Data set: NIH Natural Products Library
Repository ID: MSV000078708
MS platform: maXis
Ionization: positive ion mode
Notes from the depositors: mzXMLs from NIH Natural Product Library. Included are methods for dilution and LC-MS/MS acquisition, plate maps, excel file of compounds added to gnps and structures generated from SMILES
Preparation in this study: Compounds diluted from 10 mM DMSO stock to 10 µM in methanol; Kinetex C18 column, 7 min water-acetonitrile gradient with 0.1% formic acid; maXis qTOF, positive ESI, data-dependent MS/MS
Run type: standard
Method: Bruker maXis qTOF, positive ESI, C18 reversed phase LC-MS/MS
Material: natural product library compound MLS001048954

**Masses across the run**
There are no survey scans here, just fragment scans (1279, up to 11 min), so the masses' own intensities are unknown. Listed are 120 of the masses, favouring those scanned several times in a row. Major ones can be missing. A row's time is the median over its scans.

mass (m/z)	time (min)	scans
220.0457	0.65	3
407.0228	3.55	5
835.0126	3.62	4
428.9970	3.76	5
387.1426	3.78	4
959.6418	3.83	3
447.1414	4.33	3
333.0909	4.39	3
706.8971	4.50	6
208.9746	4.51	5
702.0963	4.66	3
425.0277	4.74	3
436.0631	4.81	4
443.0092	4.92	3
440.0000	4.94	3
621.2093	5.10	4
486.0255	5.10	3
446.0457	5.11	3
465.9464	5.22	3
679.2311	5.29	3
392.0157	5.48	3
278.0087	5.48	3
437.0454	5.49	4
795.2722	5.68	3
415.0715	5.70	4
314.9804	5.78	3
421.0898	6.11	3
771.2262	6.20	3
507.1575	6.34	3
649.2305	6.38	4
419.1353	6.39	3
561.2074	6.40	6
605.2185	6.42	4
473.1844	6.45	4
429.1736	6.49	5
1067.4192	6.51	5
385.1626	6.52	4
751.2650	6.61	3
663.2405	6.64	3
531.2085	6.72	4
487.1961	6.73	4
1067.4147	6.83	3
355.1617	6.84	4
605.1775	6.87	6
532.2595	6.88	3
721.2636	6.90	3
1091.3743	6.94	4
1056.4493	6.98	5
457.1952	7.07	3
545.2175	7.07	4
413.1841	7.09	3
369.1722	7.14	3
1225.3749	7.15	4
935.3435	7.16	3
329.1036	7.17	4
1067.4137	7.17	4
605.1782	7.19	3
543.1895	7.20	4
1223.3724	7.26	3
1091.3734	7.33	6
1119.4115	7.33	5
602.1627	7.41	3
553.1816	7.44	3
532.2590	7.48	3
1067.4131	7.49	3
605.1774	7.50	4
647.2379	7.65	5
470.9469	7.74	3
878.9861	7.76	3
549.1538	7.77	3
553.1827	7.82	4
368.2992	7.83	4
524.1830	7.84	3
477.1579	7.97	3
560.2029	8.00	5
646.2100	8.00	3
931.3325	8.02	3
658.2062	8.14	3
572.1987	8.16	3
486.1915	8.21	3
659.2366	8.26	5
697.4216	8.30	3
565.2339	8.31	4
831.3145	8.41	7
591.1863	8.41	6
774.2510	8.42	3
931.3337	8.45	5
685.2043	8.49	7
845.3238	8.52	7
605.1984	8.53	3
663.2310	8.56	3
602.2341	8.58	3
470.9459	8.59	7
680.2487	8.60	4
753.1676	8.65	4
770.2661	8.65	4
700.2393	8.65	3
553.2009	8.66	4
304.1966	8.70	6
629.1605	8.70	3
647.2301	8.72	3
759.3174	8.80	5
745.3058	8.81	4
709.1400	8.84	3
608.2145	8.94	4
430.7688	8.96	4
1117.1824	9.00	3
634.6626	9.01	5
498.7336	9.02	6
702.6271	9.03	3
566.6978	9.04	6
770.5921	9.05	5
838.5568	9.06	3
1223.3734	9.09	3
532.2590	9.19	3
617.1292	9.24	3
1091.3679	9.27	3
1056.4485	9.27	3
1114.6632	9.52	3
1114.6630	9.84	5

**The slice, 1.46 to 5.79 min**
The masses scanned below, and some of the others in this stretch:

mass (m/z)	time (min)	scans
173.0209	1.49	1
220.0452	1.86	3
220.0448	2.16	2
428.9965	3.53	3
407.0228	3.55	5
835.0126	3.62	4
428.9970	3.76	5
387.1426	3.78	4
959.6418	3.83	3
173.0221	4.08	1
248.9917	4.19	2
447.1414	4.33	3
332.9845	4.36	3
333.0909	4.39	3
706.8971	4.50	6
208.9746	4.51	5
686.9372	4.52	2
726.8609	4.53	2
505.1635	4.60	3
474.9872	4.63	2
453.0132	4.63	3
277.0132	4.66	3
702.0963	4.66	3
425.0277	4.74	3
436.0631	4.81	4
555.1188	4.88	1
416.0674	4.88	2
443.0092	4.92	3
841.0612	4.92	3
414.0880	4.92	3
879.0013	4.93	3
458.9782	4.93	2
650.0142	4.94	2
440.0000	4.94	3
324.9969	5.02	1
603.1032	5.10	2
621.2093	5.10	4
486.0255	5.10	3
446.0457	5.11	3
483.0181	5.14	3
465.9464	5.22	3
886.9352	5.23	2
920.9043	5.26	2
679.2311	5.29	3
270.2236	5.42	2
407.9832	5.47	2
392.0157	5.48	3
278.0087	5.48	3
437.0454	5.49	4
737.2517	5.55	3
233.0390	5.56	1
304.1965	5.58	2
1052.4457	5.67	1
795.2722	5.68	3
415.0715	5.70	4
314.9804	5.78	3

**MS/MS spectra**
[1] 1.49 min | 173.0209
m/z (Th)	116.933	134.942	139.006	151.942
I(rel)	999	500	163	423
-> Tentative composition C3H10O6P+. Much of the strong signal is not assigned to this ion.

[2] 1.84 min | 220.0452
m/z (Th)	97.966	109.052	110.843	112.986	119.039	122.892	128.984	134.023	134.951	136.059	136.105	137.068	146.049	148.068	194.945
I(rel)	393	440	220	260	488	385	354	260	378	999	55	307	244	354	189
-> Precursor loses C3H9NO2 to 128.984. Formula candidates: C7H10NO7+, score 0.24. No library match.

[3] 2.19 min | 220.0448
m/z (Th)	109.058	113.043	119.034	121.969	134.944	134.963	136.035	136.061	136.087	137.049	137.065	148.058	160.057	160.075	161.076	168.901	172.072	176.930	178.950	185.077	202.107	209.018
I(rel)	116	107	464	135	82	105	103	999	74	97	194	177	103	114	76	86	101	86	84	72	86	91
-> Formula candidates: C7H10NO7+, score 0.13. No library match.

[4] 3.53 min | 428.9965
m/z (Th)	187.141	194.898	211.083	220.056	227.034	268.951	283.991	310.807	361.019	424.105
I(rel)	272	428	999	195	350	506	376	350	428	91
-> Formula candidates: C15H20BrClKN2O3+, score 0.51. Top candidate: [M+K]+ of C15H20BrClN2O3. Assuming C15H20BrClKN2O3+: assigned product ions: 361.019 C15H19BrClO3+, 283.991 C11H11BrNO3+, 268.951 C10H7BrClN2+, 227.034 C8H13ClKN2O+. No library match.

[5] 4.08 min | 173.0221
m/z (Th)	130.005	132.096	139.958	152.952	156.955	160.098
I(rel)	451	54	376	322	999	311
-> Tentative composition C10H5O3+. This ion alone may not settle the call. Much of the strong signal is not assigned to this ion.

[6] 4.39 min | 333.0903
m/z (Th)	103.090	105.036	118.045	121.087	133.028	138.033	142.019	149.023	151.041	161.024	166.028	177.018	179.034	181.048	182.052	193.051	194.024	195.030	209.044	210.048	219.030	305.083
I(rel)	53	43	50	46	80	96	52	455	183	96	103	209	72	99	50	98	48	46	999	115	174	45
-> Formula candidates: C16H17N2O4S+, score 0.38. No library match.

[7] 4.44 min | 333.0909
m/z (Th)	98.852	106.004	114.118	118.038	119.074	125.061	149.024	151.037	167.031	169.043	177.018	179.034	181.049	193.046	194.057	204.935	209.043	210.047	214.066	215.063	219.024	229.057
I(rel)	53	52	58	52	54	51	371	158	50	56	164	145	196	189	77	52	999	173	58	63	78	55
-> Formula candidates: C12H17N2O9+, score 0.19. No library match.

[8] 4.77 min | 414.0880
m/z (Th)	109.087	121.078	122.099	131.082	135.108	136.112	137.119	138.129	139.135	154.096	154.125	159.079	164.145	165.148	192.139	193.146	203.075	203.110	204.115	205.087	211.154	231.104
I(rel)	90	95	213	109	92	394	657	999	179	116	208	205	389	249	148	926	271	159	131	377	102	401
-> Fragments with one fitting formula: 164.145 C11H18N+, 138.129 C9H16N+, 122.099 C8H12N+. No formula scored well. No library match.

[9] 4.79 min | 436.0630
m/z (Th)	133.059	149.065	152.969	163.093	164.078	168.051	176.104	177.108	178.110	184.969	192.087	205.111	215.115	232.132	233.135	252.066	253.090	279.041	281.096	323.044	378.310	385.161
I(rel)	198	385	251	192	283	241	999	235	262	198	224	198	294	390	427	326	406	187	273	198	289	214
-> Formula candidates: C18H18N3O6S2+, score 0.17. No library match.

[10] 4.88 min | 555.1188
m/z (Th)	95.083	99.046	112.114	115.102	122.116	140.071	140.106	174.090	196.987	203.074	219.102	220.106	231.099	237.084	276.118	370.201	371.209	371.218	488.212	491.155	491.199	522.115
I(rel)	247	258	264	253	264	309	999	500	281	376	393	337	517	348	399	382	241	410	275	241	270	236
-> Fragments with one fitting formula: 112.114 C7H14N+, 99.046 C5H7O2+. No formula scored well. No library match.

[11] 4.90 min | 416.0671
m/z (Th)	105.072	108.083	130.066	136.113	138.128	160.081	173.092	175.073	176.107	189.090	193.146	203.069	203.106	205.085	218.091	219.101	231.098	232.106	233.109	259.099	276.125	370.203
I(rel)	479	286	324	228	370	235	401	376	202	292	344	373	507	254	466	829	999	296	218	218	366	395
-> Fragments with one fitting formula: 136.113 C9H14N+, 108.083 C7H10N+. No formula scored well. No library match.

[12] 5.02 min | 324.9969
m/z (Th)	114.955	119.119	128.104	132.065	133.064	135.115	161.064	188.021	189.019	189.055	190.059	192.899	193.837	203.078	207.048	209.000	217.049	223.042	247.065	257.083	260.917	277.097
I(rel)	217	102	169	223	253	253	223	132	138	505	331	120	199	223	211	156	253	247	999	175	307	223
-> Fragments with one fitting formula: 119.119 C5H15N2O+. No formula scored well. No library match.

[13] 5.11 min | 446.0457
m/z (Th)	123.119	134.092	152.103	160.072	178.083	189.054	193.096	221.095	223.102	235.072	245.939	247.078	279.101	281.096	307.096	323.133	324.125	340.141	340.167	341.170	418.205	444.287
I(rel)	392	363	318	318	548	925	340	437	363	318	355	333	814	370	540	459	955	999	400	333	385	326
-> Fragments with one fitting formula: 123.119 C9H15+. No formula scored well. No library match.

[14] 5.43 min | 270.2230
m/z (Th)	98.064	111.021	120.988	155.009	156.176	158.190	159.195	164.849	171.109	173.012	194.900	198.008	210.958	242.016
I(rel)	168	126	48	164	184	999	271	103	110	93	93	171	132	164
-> Fragments with one fitting formula: 158.190 C10H24N+, 156.176 C10H22N+. No formula scored well. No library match.

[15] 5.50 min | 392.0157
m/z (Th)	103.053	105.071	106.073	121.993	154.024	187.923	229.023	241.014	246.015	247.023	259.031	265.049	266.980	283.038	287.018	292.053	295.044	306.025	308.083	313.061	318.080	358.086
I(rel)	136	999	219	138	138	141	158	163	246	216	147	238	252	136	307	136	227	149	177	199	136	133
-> Level 4: C16H11FN3O4S2+.
Peaks: 313.061 C16H10FN2O4+ (loss of HNS2); 306.025 C14H9FNO4S+ (loss of C2H2N2S); 266.980 C11H7O4S2+

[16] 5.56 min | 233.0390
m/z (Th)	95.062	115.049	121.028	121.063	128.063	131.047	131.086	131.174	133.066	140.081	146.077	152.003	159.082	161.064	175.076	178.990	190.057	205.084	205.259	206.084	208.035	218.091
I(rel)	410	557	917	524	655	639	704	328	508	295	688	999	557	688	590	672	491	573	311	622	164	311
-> Fragments with one fitting formula: 95.062 C5H7N2+. Formula candidates: C10H14ClO2S+, score 0.12. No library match.

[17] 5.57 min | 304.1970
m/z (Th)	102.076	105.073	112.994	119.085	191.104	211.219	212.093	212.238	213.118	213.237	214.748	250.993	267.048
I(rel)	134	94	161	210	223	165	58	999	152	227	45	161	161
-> Formula candidates: C15H30NO3S+, score 0.16. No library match.

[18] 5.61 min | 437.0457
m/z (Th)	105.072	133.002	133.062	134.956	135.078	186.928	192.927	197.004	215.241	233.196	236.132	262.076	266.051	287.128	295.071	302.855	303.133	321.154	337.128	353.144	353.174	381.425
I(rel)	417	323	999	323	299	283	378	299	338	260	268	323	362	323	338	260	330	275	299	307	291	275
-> Formula candidates: C17H23BrKN2O4+, score 0.85. Top candidate: [M+K]+ of C17H23BrN2O4. Assuming C17H23BrKN2O4+: fragments: 287.128 C17H19O4+, 186.928 C3H5BrKN2+, 135.078 C4H11N2O3+, 134.956 C2H4BrN2+, 133.062 C4H9N2O3+, 105.072 C8H9+. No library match.

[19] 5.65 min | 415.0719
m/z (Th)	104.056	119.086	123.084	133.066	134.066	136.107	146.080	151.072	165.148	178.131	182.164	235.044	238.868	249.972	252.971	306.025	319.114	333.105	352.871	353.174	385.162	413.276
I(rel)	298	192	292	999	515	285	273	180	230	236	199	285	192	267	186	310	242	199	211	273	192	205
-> Tentative composition C23H21Cl2OS+. This scan alone may not settle the call. Much of the strong signal is not assigned to this ion.

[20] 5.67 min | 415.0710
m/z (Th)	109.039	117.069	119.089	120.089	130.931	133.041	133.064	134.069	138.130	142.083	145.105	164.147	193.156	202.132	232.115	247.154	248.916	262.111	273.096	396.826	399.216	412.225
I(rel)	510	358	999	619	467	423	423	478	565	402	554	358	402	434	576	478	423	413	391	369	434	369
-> Tentative composition C23H21Cl2OS+. This scan alone may not settle the call. Much of the strong signal is not assigned to this ion.

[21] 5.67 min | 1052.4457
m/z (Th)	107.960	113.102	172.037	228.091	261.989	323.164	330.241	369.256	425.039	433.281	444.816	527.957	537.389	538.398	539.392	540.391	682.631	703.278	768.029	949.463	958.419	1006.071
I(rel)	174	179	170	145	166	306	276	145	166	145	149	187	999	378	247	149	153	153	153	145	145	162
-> Tentative composition C64H63N5NaO8+. This ion alone may not settle the call. Much of the strong signal is not assigned to this ion.

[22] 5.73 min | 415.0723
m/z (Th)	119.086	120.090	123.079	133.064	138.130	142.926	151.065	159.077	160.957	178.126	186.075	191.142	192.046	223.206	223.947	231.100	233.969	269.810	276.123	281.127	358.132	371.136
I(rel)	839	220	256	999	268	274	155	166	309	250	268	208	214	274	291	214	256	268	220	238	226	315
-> Tentative composition C23H21Cl2OS+. This scan alone may not settle the call.

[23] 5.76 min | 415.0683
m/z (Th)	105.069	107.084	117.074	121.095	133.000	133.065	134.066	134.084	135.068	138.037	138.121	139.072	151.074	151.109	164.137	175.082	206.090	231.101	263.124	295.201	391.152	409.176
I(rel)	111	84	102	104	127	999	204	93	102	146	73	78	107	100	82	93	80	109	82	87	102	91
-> Tentatively Cc1ccc(C(=O)CC(Sc2ccc(Cl)cc2)c2ccc(Cl)cc2)cc1C (C23H20Cl2OS, [M+H]+). This scan alone may not settle the call. (p = 0.50).
Peaks: 133.065 C9H9O+; 117.074 C6H13S+; 107.084 C8H11+; 105.069 C8H9+
Possible structures for C23H20Cl2OS [M+H]+ (probability): Cc1ccc(C(=O)CC(Sc2ccc(Cl)cc2)c2ccc(Cl)cc2)cc1C, p=0.50; none of these, p=0.50

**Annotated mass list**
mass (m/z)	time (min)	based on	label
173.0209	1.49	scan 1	tentatively C3H10O6P+ (the spectrum may be mixed)
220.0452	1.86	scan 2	unassigned
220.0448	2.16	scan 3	unassigned
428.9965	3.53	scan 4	unassigned
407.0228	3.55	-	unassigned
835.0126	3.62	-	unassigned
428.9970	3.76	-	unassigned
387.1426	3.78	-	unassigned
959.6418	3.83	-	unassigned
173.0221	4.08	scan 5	tentatively C10H5O3+ (the spectrum may be mixed)
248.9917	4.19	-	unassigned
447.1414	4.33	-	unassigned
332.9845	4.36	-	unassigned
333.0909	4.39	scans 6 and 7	unassigned
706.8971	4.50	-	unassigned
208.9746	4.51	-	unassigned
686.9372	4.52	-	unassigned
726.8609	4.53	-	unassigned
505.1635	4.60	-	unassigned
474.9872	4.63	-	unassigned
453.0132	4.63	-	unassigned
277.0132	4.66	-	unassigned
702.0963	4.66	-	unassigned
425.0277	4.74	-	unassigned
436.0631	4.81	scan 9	unassigned
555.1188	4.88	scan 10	unassigned
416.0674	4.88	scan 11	unassigned
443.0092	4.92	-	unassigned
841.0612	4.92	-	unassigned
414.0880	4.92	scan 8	unassigned
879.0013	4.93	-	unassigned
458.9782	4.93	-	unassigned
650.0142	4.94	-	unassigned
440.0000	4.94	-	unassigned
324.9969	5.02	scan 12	unassigned
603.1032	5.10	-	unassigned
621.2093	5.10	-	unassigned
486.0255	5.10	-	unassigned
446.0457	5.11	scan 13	unassigned
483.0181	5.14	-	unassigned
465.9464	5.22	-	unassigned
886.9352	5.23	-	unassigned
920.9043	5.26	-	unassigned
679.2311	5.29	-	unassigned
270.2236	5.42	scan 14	unassigned
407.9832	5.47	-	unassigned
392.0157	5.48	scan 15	C16H11FN3O4S2+
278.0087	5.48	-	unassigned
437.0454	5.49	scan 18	unassigned
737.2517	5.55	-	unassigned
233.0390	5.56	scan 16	unassigned
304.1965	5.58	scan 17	unassigned
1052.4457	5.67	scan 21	tentatively C64H63N5NaO8+ (the spectrum may be mixed)
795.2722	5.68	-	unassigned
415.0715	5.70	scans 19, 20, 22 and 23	tentatively Cc1ccc(C(=O)CC(Sc2ccc(Cl)cc2)c2ccc(Cl)cc2)cc1C, C23H20Cl2OS [M+H]+
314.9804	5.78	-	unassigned